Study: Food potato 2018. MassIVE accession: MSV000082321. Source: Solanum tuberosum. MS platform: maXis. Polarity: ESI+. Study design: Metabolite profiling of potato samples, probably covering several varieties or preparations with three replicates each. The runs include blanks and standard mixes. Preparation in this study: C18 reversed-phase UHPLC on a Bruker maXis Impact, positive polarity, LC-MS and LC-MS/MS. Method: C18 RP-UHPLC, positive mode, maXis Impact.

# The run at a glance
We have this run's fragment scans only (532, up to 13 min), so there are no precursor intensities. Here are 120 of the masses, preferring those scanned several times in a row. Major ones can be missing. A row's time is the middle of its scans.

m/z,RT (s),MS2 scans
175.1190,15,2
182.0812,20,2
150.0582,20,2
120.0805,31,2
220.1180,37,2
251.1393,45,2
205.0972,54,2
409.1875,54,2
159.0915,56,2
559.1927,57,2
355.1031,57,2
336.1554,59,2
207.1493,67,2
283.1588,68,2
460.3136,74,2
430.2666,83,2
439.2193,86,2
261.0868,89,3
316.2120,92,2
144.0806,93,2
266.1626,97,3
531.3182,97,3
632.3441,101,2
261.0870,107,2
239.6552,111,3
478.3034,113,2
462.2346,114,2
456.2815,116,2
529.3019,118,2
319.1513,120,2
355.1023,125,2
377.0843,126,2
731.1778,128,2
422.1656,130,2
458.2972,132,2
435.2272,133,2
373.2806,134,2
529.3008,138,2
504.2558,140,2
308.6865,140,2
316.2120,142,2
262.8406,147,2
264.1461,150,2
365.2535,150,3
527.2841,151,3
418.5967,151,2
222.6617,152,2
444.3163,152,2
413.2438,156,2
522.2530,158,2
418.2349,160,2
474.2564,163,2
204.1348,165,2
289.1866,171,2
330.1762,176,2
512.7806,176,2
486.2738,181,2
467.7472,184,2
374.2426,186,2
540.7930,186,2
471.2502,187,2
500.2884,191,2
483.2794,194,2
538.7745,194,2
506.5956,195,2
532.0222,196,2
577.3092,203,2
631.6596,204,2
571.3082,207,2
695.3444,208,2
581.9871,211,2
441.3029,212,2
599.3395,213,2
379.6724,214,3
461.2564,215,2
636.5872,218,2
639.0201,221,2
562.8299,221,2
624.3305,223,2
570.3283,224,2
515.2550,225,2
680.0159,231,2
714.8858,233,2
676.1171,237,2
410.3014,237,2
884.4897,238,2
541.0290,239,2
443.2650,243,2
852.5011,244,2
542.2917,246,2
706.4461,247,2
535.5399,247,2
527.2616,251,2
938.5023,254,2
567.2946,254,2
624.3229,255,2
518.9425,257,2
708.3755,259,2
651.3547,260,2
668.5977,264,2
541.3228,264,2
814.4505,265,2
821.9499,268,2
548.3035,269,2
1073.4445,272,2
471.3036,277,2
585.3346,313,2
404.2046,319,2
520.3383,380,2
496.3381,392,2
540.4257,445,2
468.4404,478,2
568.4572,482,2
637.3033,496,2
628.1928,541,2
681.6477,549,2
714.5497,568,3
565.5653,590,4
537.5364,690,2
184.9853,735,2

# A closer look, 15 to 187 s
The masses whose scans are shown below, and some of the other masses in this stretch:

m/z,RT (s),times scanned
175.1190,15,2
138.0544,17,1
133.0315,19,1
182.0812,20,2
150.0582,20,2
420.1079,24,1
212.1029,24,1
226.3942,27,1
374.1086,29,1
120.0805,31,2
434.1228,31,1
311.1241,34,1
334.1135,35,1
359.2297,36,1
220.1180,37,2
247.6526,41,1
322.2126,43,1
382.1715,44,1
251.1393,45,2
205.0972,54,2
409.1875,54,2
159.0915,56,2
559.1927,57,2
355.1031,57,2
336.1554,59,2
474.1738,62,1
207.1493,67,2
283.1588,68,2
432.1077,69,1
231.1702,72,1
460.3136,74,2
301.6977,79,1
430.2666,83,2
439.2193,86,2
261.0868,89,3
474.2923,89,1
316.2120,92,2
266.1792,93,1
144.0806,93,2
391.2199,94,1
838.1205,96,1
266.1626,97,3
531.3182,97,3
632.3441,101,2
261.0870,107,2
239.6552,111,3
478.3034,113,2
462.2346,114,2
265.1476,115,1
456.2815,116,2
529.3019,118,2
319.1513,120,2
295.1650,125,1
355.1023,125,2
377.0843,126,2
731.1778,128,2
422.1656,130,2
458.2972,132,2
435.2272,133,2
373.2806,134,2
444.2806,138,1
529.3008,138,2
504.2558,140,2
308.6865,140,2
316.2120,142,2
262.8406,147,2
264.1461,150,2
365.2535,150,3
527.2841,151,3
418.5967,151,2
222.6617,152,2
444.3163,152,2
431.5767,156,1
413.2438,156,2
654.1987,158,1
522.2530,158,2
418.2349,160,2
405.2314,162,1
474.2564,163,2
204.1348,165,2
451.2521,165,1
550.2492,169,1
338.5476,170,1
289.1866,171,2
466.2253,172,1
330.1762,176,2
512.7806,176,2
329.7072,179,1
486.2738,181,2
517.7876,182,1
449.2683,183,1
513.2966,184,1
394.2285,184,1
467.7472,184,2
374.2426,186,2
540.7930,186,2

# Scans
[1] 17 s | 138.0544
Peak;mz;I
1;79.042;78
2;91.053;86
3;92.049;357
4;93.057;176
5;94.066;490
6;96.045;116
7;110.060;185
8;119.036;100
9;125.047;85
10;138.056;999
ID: Ion formula C7H8NO2+; adduct and structure open. (p = 1.00). Likely class: Pyridines and derivatives.
Peak assignments:
  138.056 = C7H8NO2+ (precursor)
  110.060 = C6H8NO+ loss of CO
  96.045 = C5H6NO+ loss of C2H2O
  94.066 = C6H8N+ loss of CO2
  92.049 = C6H6N+ loss of CH2O2

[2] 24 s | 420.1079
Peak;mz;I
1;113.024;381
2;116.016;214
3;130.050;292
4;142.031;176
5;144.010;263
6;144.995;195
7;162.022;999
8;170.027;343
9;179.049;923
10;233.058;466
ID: Likely formula C15H21N3O9S ([M+H]+, ion C15H22N3O9S+). (p = 0.91). Likely class: Carboxylic acids and derivatives.
Peak assignments:
  233.058 = C8H13N2O4S+ loss of C7H9NO5
  170.027 = C7H8NO2S+
  162.022 = C5H8NO3S+
  144.995 = C5H5O3S+
  144.010 = C5H6NO2S+
  142.031 = C6H8NOS+
  130.050 = C5H8NO3+
  116.016 = C4H6NOS+
  113.024 = C5H5O3+

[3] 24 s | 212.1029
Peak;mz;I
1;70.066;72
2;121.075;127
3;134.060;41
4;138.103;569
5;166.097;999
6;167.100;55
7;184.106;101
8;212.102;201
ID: Likely formula C9H13N3O3 ([M+H]+, ion C9H14N3O3+). (p = 0.90). Likely class: Carboxylic acids and derivatives.
Peak assignments:
  212.102 = C9H14N3O3+ (precursor)
  166.097 = C8H12N3O+ loss of CH2O2
  138.103 = C7H12N3+ loss of C2H2O3
  134.060 = C8H8NO+ loss of CH6N2O2
  121.075 = C7H9N2+ loss of C2H5NO3
  70.066 = C4H8N+ loss of C5H6N2O3

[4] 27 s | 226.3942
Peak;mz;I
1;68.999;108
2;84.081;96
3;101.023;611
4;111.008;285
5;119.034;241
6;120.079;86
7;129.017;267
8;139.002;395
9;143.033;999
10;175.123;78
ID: No confident formula. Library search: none.

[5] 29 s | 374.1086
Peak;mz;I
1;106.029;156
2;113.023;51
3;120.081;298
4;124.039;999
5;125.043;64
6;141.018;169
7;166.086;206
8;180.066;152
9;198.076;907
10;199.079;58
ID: Likely formula C15H19NO10 ([M+H]+, ion C15H20NO10+). (p = 0.94). Likely class: Organooxygen compounds.
Ranked candidates for C15H19NO10 [M+H]+:
  O=C(OCC(O)COC1OC(C(=O)O)C(O)C(O)C1O)c1cccnc1 (in silico) (15%)
  O=C(OCC(CO)OC1OC(C(=O)O)C(O)C(O)C1O)c1cccnc1 (in silico) (6%)
  not listed (79%)
Peak assignments:
  198.076 = C9H12NO4+ loss of C6H8O6
  180.066 = C9H10NO3+ loss of C6H10O7
  166.086 = C9H12NO2+
  141.018 = C6H5O4+
  124.039 = C6H6NO2+
  113.023 = C5H5O3+
  106.029 = C6H4NO+

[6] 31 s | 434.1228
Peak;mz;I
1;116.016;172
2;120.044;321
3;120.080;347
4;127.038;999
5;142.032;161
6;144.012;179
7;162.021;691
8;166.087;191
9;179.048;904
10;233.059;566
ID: Likely formula C16H23N3O9S ([M+H]+, ion C16H24N3O9S+). (p = 0.95). Likely class: Carboxylic acids and derivatives.
Peak assignments:
  166.087 = C9H12NO2+
  162.021 = C5H8NO3S+
  144.012 = C5H6NO2S+
  142.032 = C6H8NOS+
  127.038 = C6H7O3+
  120.044 = C7H6NO+
  116.016 = C4H6NOS+

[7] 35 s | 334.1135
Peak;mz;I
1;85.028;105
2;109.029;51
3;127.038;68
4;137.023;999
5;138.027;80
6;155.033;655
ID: Likely formula C13H16O9 ([M+NH4]+, ion C13H20NO9+). (p = 0.98).
Ranked candidates for C13H16O9 [M+NH4]+:
  2,3-dihydroxybenzoic acid 3-O-glucoside, O=C(O)c1cccc(OC2OC(CO)C(O)C(O)C2O)c1O (4%)
  2,5-dihydroxybenzoic acid 2-O-glucoside, O=C(O)c1cc(O)ccc1OC1OC(CO)C(O)C(O)C1O (3%)
  gentisic acid 5-O-beta-glucoside, O=C(O)c1cc(OC2OC(CO)C(O)C(O)C2O)ccc1O (3%)
  not listed (90%)
Peak assignments:
  155.033 = C7H7O4+ loss of C6H13NO5
  137.023 = C7H5O3+ loss of C6H15NO6
  127.038 = C6H7O3+
  109.029 = C6H5O2+
  85.028 = C4H5O2+

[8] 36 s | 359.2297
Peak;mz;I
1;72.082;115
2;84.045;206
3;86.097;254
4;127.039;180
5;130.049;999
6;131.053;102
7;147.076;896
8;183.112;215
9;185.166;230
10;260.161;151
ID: Likely formula C16H30N4O5 ([M+H]+, ion C16H31N4O5+). (p = 0.99). Likely class: Polypeptides.
Ranked candidates for C16H30N4O5 [M+H]+:
  Val-Leu-Gln, CC(C)CC(NC(=O)C(N)C(C)C)C(=O)NC(CCC(N)=O)C(=O)O (8%)
  Val-Ile-Gln, CCC(C)C(NC(=O)C(N)C(C)C)C(=O)NC(CCC(N)=O)C(=O)O (5%)
  Leu-Val-Gln, CC(C)CC(N)C(=O)NC(C(=O)NC(CCC(N)=O)C(=O)O)C(C)C (3%)
  not listed (84%)
Peak assignments:
  260.161 = C11H22N3O4+ loss of C5H9NO
  185.166 = C10H21N2O+ loss of C6H10N2O4
  183.112 = C9H15N2O2+ loss of C7H16N2O3
  147.076 = C5H11N2O3+
  130.049 = C5H8NO3+
  127.039 = C6H7O3+
  86.097 = C5H12N+
  84.045 = C4H6NO+
  72.082 = C4H10N+

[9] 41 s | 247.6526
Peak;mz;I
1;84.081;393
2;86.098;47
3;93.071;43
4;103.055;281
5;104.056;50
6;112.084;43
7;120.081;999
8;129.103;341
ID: No confident formula. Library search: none.

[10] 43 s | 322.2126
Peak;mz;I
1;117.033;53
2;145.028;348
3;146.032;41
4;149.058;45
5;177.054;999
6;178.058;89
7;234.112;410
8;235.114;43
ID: Likely formula C17H27N3O3 ([M+H]+, ion C17H28N3O3+). (p = 0.98).
Ranked candidates for C17H27N3O3 [M+H]+:
  COc1cc(C=CC(=O)NCCCCNCCCN)ccc1O (36%)
  COc1cc(C=CC(=O)NCCCNCCCCN)ccc1O (in silico) (13%)
  not listed (51%)
Peak assignments:
  234.112 = C13H16NO3+ loss of C4H12N2
  177.054 = C10H9O3+ loss of C7H19N3
  145.028 = C9H5O2+
  117.033 = C8H5O+

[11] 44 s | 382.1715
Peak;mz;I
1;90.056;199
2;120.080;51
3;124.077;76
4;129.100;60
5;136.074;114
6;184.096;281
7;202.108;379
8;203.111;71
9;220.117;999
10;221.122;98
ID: [M+H]+ of C15H27NO10; a weak lead is CC(C)(COC1OC(CO)C(O)C(O)C1O)C(O)C(=O)NCCC(=O)O or something close to it. (p = 0.66). Likely class: Fatty Acyls.
Ranked candidates for C15H27NO10 [M+H]+:
  CC(C)(COC1OC(CO)C(O)C(O)C1O)C(O)C(=O)NCCC(=O)O (22%)
  not listed (78%)
Peak assignments:
  220.117 = C9H18NO5+ loss of C6H10O5
  202.108 = C9H16NO4+ loss of C6H12O6
  184.096 = C9H14NO3+ loss of C6H14O7
  90.056 = C3H8NO2+

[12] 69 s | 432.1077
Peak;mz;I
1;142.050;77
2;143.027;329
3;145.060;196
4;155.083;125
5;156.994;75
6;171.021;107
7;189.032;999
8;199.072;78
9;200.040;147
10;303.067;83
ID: Likely formula C16H21N3O9S ([M+H]+, ion C16H22N3O9S+). (p = 0.93). Likely class: Carboxylic acids and derivatives.
Peak assignments:
  200.040 = C4H10NO8+
  199.072 = C8H11N2O4+
  171.021 = C6H7N2O2S+
  145.060 = C5H9N2O3+
  143.027 = C5H7N2OS+
  142.050 = C6H8NO3+

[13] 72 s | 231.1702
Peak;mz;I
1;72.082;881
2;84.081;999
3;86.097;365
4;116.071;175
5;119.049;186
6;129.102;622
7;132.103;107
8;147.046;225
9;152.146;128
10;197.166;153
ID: Likely formula C11H22N2O3 ([M+H]+, ion C11H23N2O3+). (p = 0.98). Likely class: Carboxylic acids and derivatives.
Ranked candidates for C11H22N2O3 [M+H]+:
  Valylleucine, CC(C)CC(NC(=O)C(N)C(C)C)C(=O)O (11%)
  ValylIsoleucine, CCC(C)C(NC(=O)C(N)C(C)C)C(=O)O (10%)
  not listed (79%)
Peak assignments:
  119.049 = C8H7O+
  116.071 = C5H10NO2+ loss of C6H13NO
  86.097 = C5H12N+ loss of C6H11NO3
  84.081 = C5H10N+ loss of C6H13NO3
  72.082 = C4H10N+ loss of C7H13NO3

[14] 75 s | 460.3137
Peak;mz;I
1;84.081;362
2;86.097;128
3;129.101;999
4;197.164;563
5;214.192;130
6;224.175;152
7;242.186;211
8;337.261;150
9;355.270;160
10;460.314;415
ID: Likely formula C21H41N5O6 ([M+H]+, ion C21H42N5O6+). (p = 0.99). Likely class: Polypeptides.
Peak assignments:
  460.314 = C21H42N5O6+ (precursor)
  355.270 = C18H35N4O3+ loss of C3H7NO3
  242.186 = C12H24N3O2+
  224.175 = C12H22N3O+
  214.192 = C11H24N3O+
  197.164 = C11H21N2O+
  86.097 = C5H12N+
  84.081 = C5H10N+

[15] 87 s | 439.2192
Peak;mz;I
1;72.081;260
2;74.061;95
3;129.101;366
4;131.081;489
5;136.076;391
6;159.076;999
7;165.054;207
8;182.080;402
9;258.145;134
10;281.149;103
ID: Likely formula C20H30N4O7 ([M+H]+, ion C20H31N4O7+). (p = 1.00). Likely class: Polypeptides.
Ranked candidates for C20H30N4O7 [M+H]+:
  CC(C)C(NC(=O)CNC(=O)C(N)C(C)O)C(=O)NC(Cc1ccc(O)cc1)C(=O)O (in silico) (18%)
  not listed (82%)
Peak assignments:
  281.149 = C14H21N2O4+ loss of C6H10N2O3
  258.145 = C11H20N3O4+ loss of C9H11NO3
  182.080 = C9H12NO3+
  165.054 = C9H9O3+
  159.076 = C6H11N2O3+
  136.076 = C8H10NO+
  131.081 = C5H11N2O2+
  74.061 = C3H8NO+
  72.081 = C4H10N+

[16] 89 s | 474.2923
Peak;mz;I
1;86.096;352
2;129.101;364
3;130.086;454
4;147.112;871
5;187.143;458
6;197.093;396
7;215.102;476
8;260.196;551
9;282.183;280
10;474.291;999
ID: Likely formula C21H39N5O7 ([M+H]+, ion C21H40N5O7+). (p = 0.99).
Ranked candidates for C21H39N5O7 [M+H]+:
  CC(=O)NC(C)C(=O)NC(C(=O)NC(CC(C)C)C(=O)NC(CCCCN)C(=O)O)C(C)O (in silico) (13%)
  not listed (87%)
Peak assignments:
  474.291 = C21H40N5O7+ (precursor)
  260.196 = C12H26N3O3+
  215.102 = C9H15N2O4+
  197.093 = C9H13N2O3+
  187.143 = C9H19N2O2+
  147.112 = C6H15N2O2+
  130.086 = C6H12NO2+
  86.096 = C5H12N+

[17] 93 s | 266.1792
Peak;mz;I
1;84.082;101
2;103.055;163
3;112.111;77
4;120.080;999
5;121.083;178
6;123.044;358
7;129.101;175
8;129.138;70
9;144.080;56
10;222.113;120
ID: No confident formula. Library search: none.

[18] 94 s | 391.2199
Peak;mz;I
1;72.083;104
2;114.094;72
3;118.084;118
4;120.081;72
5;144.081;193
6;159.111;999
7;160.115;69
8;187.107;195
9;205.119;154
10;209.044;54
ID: Likely formula C16H30N4O7 ([M+H]+, ion C16H31N4O7+). (p = 0.97). Likely class: Polypeptides.
Ranked candidates for C16H30N4O7 [M+H]+:
  CC(C)C(NC(=O)C(CO)NC(=O)C(NC(=O)C(N)CO)C(C)C)C(=O)O (in silico) (20%)
  not listed (80%)
Peak assignments:
  205.119 = C8H17N2O4+ loss of C8H14N2O3
  187.107 = C8H15N2O3+
  159.111 = C7H15N2O2+
  144.081 = C10H10N+

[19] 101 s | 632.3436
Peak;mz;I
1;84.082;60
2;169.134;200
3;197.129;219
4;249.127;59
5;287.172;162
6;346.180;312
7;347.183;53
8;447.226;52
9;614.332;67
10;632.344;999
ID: Likely formula C27H49N7O8S ([M+H]+, ion C27H50N7O8S+). (p = 0.96).
Peak assignments:
  632.344 = C27H50N7O8S+ (precursor)
  614.332 = C27H48N7O7S+ loss of H2O
  287.172 = C12H23N4O4+
  197.129 = C10H17N2O2+
  169.134 = C9H17N2O+
  84.082 = C5H10N+

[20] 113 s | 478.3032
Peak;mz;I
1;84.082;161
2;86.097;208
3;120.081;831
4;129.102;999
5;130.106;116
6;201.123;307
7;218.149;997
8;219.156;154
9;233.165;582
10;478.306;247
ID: Likely formula C24H39N5O5 ([M+H]+, ion C24H40N5O5+). (p = 0.99). Likely class: Polypeptides.
Ranked candidates for C24H39N5O5 [M+H]+:
  CCC(C)C(NC(=O)C(N)Cc1ccccc1)C(=O)NC(CCCCN)C(=O)NC(C)C(=O)O (in silico) (13%)
  CC(C)CC(NC(=O)C(N)Cc1ccccc1)C(=O)NC(CCCCN)C(=O)NC(C)C(=O)O (in silico) (7%)
  not listed (80%)
Peak assignments:
  478.306 = C24H40N5O5+ (precursor)
  233.165 = C14H21N2O+
  218.149 = C9H20N3O3+
  201.123 = C9H17N2O3+
  86.097 = C5H12N+
  84.082 = C5H10N+

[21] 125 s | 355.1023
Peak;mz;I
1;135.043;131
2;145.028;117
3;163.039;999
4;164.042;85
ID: [M+H]+ of Chlorogenic Acid (C16H18O9); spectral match. O=C(C=Cc1ccc(O)c(O)c1)OC1CC(O)(C(=O)O)CC(O)C1O Alternative with the same formula: Cryptochlorogenic acid (O=C(C=Cc1ccc(O)c(O)c1)OC1C(O)CC(O)(C(=O)O)CC1O). Compound class: Organic oxygen compounds / Organooxygen compounds.
Peak assignments:
  163.039 = C9H7O3+ loss of C7H12O6
  145.028 = C9H5O2+
  135.043 = C8H7O2+

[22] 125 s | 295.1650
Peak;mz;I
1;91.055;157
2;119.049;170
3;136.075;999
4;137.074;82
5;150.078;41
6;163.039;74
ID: [M+H]+ of C15H22N2O4: H-Tyr-Leu-OH, CC(C)CC(NC(=O)C(N)Cc1ccc(O)cc1)C(=O)O, or an isomer much like it. (p = 0.95).
Ranked candidates for C15H22N2O4 [M+H]+:
  H-Tyr-Leu-OH, CC(C)CC(NC(=O)C(N)Cc1ccc(O)cc1)C(=O)O (40%)
  H-Tyr-Ile-OH, CCC(C)C(NC(=O)C(N)Cc1ccc(O)cc1)C(=O)O (9%)
  not listed (51%)
Peak assignments:
  163.039 = C9H7O3+ loss of C6H16N2O
  136.075 = C8H10NO+ loss of C7H13NO3
  119.049 = C8H7O+ loss of C7H16N2O3
  91.055 = C7H7+

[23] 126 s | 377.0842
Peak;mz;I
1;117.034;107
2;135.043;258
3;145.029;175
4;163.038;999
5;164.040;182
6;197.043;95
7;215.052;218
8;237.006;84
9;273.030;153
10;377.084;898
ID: Appears at about the same time as scan 21, and the two masses fit one molecule, C16H18O9, as [M+H]+ there and [M+Na]+ here. Tentative: Chlorogenic Acid (C16H18O9, [M+Na]+), O=C(C=Cc1ccc(O)c(O)c1)OC1CC(O)(C(=O)O)CC(O)C1O, or a close isomer. Ambiguous: Cryptochlorogenic acid (O=C(C=Cc1ccc(O)c(O)c1)OC1C(O)CC(O)(C(=O)O)CC1O) fits too. (Organooxygen compounds).
Peak assignments:
  377.084 = C16H18NaO9+ (precursor)
  215.052 = C7H12NaO6+ loss of C9H6O3
  197.043 = C7H10NaO5+ loss of C9H8O4
  163.038 = C9H7O3+
  145.029 = C9H5O2+
  135.043 = C8H7O2+
  117.034 = C8H5O+

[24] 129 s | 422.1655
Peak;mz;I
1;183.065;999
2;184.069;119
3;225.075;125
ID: Likely formula C17H24O11 ([M+NH4]+, ion C17H28NO11+). (p = 0.99).
Peak assignments:
  225.075 = C11H13O5+ loss of C6H15NO6
  183.065 = C9H11O4+

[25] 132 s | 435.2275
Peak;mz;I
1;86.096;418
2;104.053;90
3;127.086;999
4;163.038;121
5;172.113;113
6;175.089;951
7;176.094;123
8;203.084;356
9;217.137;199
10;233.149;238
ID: Likely formula C18H34N4O6S ([M+H]+, ion C18H35N4O6S+). (p = 0.96). Likely class: Polypeptides.
Ranked candidates for C18H34N4O6S [M+H]+:
  CSCCC(NC(=O)C(C)N)C(=O)NC(CC(C)C)C(=O)NC(C(=O)O)C(C)O (in silico) (9%)
  CCC(C)C(NC(=O)C(CCSC)NC(=O)C(C)N)C(=O)NC(C(=O)O)C(C)O (in silico) (4%)
  not listed (87%)
Peak assignments:
  233.149 = C10H21N2O4+
  217.137 = C10H21N2OS+
  175.089 = C7H15N2OS+
  172.113 = C12H14N+
  163.038 = C9H7O3+
  127.086 = C6H11N2O+
  104.053 = C4H10NS+
  86.096 = C5H12N+

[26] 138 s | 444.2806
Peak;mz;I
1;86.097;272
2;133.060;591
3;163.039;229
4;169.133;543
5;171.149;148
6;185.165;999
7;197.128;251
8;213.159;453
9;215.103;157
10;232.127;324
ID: Likely formula C20H37N5O6 ([M+H]+, ion C20H38N5O6+). (p = 0.94).
Ranked candidates for C20H37N5O6 [M+H]+:
  CC(C)CC(N)C(=O)NC(C(=O)NC(C(=O)NC(CC(N)=O)C(=O)O)C(C)C)C(C)C (in silico) (11%)
  CC(C)CC(NC(=O)C(N)C(C)C)C(=O)NC(C(=O)NC(CC(N)=O)C(=O)O)C(C)C (4%)
  not listed (85%)
Peak assignments:
  232.127 = C9H18N3O4+
  215.103 = C9H15N2O4+
  213.159 = C11H21N2O2+
  197.128 = C10H17N2O2+
  185.165 = C10H21N2O+
  171.149 = C9H19N2O+
  169.133 = C9H17N2O+
  163.039 = C9H7O3+
  133.060 = C4H9N2O3+
  86.097 = C5H12N+

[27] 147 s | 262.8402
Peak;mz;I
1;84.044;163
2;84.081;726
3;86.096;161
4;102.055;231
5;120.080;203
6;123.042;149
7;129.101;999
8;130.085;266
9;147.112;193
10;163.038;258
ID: No confident formula. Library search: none.

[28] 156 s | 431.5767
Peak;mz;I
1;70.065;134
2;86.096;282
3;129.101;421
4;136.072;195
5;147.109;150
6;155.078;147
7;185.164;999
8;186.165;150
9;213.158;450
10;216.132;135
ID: Fragments with one fitting formula: 86.096 C5H12N+, 70.065 C4H8N+. Commonly read as 86.096 (leucine or isoleucine immonium), though other structures fit. No confident formula. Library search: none.

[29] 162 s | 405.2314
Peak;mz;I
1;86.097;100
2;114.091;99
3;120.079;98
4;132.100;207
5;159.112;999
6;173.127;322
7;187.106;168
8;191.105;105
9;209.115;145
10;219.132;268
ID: Likely formula C17H32N4O7 ([M+H]+, ion C17H33N4O7+). (p = 0.97).
Ranked candidates for C17H32N4O7 [M+H]+:
  CC(C)CC(NC(=O)C(CO)NC(=O)C(NC(=O)C(N)CO)C(C)C)C(=O)O (in silico) (16%)
  CCC(C)C(NC(=O)C(CO)NC(=O)C(NC(=O)C(N)CO)C(C)C)C(=O)O (in silico) (6%)
  not listed (78%)
Peak assignments:
  219.132 = C9H19N2O4+ loss of C8H14N2O3
  159.112 = C7H15N2O2+
  114.091 = C6H12NO+
  86.097 = C5H12N+

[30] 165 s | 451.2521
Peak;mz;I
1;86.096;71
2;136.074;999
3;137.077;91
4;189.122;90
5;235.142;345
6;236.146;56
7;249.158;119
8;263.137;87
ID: Likely formula C22H34N4O6 ([M+H]+, ion C22H35N4O6+). (p = 1.00). Likely class: Polypeptides.
Peak assignments:
  249.158 = C14H21N2O2+
  189.122 = C8H17N2O3+
  86.096 = C5H12N+

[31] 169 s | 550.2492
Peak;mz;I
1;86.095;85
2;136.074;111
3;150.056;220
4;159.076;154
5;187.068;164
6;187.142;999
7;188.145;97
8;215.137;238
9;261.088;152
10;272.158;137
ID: Likely formula C22H39N5O9S ([M+H]+, ion C22H40N5O9S+). (p = 0.98).
Peak assignments:
  272.158 = C7H22N5O6+
  159.076 = C6H11N2O3+
  86.095 = C5H12N+

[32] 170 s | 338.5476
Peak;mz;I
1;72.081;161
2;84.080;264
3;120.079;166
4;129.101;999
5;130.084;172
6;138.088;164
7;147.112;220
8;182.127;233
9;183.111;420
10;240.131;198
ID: Fragments with one fitting formula: 84.080 C5H10N+, 72.081 C4H10N+. Commonly read as 84.080 (lysine or pipecolate immonium), though other structures fit. No confident formula. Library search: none.

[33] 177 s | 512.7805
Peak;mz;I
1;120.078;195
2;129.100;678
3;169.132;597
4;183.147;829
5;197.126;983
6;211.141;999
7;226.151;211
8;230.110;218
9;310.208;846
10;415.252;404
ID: No confident formula. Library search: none.

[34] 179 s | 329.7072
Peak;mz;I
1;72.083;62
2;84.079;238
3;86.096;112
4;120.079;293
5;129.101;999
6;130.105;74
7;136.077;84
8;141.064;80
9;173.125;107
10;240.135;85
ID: Fragments with one fitting formula: 86.096 C5H12N+. No confident formula. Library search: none.

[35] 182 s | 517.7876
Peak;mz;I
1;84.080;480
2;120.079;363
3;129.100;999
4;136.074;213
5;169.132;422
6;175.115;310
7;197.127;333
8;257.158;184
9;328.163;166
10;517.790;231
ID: Fragments with one fitting formula: 84.080 C5H10N+. Commonly read as 84.080 (lysine or pipecolate immonium), though other structures fit. No confident formula. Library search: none.

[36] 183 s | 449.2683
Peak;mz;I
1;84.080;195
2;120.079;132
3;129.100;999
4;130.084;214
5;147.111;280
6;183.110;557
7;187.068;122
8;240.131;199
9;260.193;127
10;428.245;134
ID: Fragments with one fitting formula: 84.080 C5H10N+. Commonly read as 84.080 (lysine or pipecolate immonium), though other structures fit. No confident formula. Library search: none.

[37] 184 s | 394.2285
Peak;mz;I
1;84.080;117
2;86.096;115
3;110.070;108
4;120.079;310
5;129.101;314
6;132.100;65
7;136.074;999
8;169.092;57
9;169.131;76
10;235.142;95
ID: Fragments with one fitting formula: 86.096 C5H12N+, 84.080 C5H10N+. No confident formula. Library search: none.

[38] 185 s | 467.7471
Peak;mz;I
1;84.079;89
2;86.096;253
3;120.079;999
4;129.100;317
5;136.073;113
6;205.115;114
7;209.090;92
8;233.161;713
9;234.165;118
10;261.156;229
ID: Fragments with one fitting formula: 86.096 C5H12N+, 84.079 C5H10N+. Commonly read as 86.096 (leucine or isoleucine immonium), though other structures fit. No confident formula. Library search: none.

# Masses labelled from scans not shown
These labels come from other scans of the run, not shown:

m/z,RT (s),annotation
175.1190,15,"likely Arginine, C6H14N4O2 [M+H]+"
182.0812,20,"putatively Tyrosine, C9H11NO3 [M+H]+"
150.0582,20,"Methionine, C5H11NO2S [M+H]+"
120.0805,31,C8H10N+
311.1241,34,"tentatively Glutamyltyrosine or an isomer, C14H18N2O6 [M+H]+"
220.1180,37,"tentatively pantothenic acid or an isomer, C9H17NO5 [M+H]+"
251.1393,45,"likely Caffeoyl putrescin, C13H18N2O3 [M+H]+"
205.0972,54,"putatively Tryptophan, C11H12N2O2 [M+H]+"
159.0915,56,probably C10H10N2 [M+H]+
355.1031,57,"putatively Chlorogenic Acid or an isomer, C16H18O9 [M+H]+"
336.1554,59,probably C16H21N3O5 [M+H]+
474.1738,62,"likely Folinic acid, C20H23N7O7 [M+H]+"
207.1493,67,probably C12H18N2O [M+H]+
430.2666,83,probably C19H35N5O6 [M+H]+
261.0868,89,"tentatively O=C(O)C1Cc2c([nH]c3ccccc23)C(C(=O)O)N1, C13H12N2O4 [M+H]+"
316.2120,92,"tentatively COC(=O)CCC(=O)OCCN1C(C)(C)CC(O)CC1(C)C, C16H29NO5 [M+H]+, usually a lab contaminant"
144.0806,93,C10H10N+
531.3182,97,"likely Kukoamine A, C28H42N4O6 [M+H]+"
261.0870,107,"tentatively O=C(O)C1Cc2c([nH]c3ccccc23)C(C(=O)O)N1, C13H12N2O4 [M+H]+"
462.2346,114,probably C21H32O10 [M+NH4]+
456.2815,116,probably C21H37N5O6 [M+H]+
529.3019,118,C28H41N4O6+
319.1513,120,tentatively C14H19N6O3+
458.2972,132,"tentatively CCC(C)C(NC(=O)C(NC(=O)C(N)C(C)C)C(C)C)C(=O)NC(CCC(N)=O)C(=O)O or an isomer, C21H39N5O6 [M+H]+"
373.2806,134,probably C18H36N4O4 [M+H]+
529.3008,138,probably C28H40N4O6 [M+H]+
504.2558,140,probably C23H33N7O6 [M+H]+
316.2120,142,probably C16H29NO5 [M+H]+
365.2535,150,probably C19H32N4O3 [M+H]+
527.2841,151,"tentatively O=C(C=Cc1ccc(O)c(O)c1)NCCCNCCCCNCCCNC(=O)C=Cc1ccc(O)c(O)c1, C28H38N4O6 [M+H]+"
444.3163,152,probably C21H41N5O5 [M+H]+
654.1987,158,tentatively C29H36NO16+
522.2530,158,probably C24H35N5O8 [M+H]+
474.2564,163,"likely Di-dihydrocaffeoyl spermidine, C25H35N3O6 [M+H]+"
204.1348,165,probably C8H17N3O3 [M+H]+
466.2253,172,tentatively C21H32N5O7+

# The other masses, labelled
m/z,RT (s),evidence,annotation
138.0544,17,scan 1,C7H8NO2+
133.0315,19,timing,probably [M+H-NH3]+ of the molecule that gives 150.0582 (Methionine)
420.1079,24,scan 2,probably C15H21N3O9S [M+H]+
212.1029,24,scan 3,probably C9H13N3O3 [M+H]+
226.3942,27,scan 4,not assigned
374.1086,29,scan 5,probably C15H19NO10 [M+H]+
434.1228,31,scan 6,probably C16H23N3O9S [M+H]+
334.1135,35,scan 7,probably C13H16O9 [M+NH4]+
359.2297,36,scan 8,probably C16H30N4O5 [M+H]+
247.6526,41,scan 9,not assigned
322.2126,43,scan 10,probably C17H27N3O3 [M+H]+
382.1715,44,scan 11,"tentatively CC(C)(COC1OC(CO)C(O)C(O)C1O)C(O)C(=O)NCCC(=O)O or an isomer, C15H27NO10 [M+H]+"
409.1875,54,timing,probably [2M+H]+ of the molecule that gives 205.0972 (putatively Tryptophan)
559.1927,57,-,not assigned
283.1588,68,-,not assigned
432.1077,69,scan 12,probably C16H21N3O9S [M+H]+
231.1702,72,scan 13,probably C11H22N2O3 [M+H]+
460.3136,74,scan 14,probably C21H41N5O6 [M+H]+
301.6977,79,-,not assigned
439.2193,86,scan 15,probably C20H30N4O7 [M+H]+
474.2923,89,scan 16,probably C21H39N5O7 [M+H]+
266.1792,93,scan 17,not assigned
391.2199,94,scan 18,probably C16H30N4O7 [M+H]+
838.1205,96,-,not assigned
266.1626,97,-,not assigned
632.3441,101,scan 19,probably C27H49N7O8S [M+H]+
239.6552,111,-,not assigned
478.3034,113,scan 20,probably C24H39N5O5 [M+H]+
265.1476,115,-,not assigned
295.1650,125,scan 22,"H-Tyr-Leu-OH or an isomer, C15H22N2O4 [M+H]+"
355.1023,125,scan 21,"putatively Chlorogenic Acid or an isomer, C16H18O9 [M+H]+"
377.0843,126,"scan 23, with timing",probably [M+Na]+ of the molecule that gives 355.1023 (putatively Chlorogenic Acid or an isomer)
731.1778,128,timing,probably [2M+Na]+ of the molecule that gives 355.1023 (putatively Chlorogenic Acid or an isomer)
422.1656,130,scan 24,probably C17H24O11 [M+NH4]+
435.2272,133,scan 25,probably C18H34N4O6S [M+H]+
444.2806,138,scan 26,probably C20H37N5O6 [M+H]+
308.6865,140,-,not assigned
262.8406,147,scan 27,not assigned
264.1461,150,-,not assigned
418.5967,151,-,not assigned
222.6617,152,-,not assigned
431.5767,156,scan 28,not assigned
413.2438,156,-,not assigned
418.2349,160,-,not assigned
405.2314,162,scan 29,probably C17H32N4O7 [M+H]+
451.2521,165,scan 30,probably C22H34N4O6 [M+H]+
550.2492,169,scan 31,probably C22H39N5O9S [M+H]+
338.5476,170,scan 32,not assigned
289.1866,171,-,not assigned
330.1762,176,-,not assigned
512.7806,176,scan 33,not assigned
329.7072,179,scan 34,not assigned
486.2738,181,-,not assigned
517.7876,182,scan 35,not assigned
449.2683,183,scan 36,not assigned
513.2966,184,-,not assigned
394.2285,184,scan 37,not assigned
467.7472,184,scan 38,not assigned
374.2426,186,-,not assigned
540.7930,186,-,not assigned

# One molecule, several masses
- At 20 s, 2 masses probably come from one molecule, Methionine (C5H11NO2S): 150.0582 [M+H]+ and 133.0315 [M+H-NH3]+.
- At 54 s, 2 masses probably come from one molecule, putatively Tryptophan (C11H12N2O2): 205.0972 [M+H]+ and 409.1875 [2M+H]+.
- At 125 s, 3 masses probably come from one molecule, putatively Chlorogenic Acid or an isomer (C16H18O9): 355.1023 [M+H]+, 377.0843 [M+Na]+ and 731.1778 [2M+Na]+.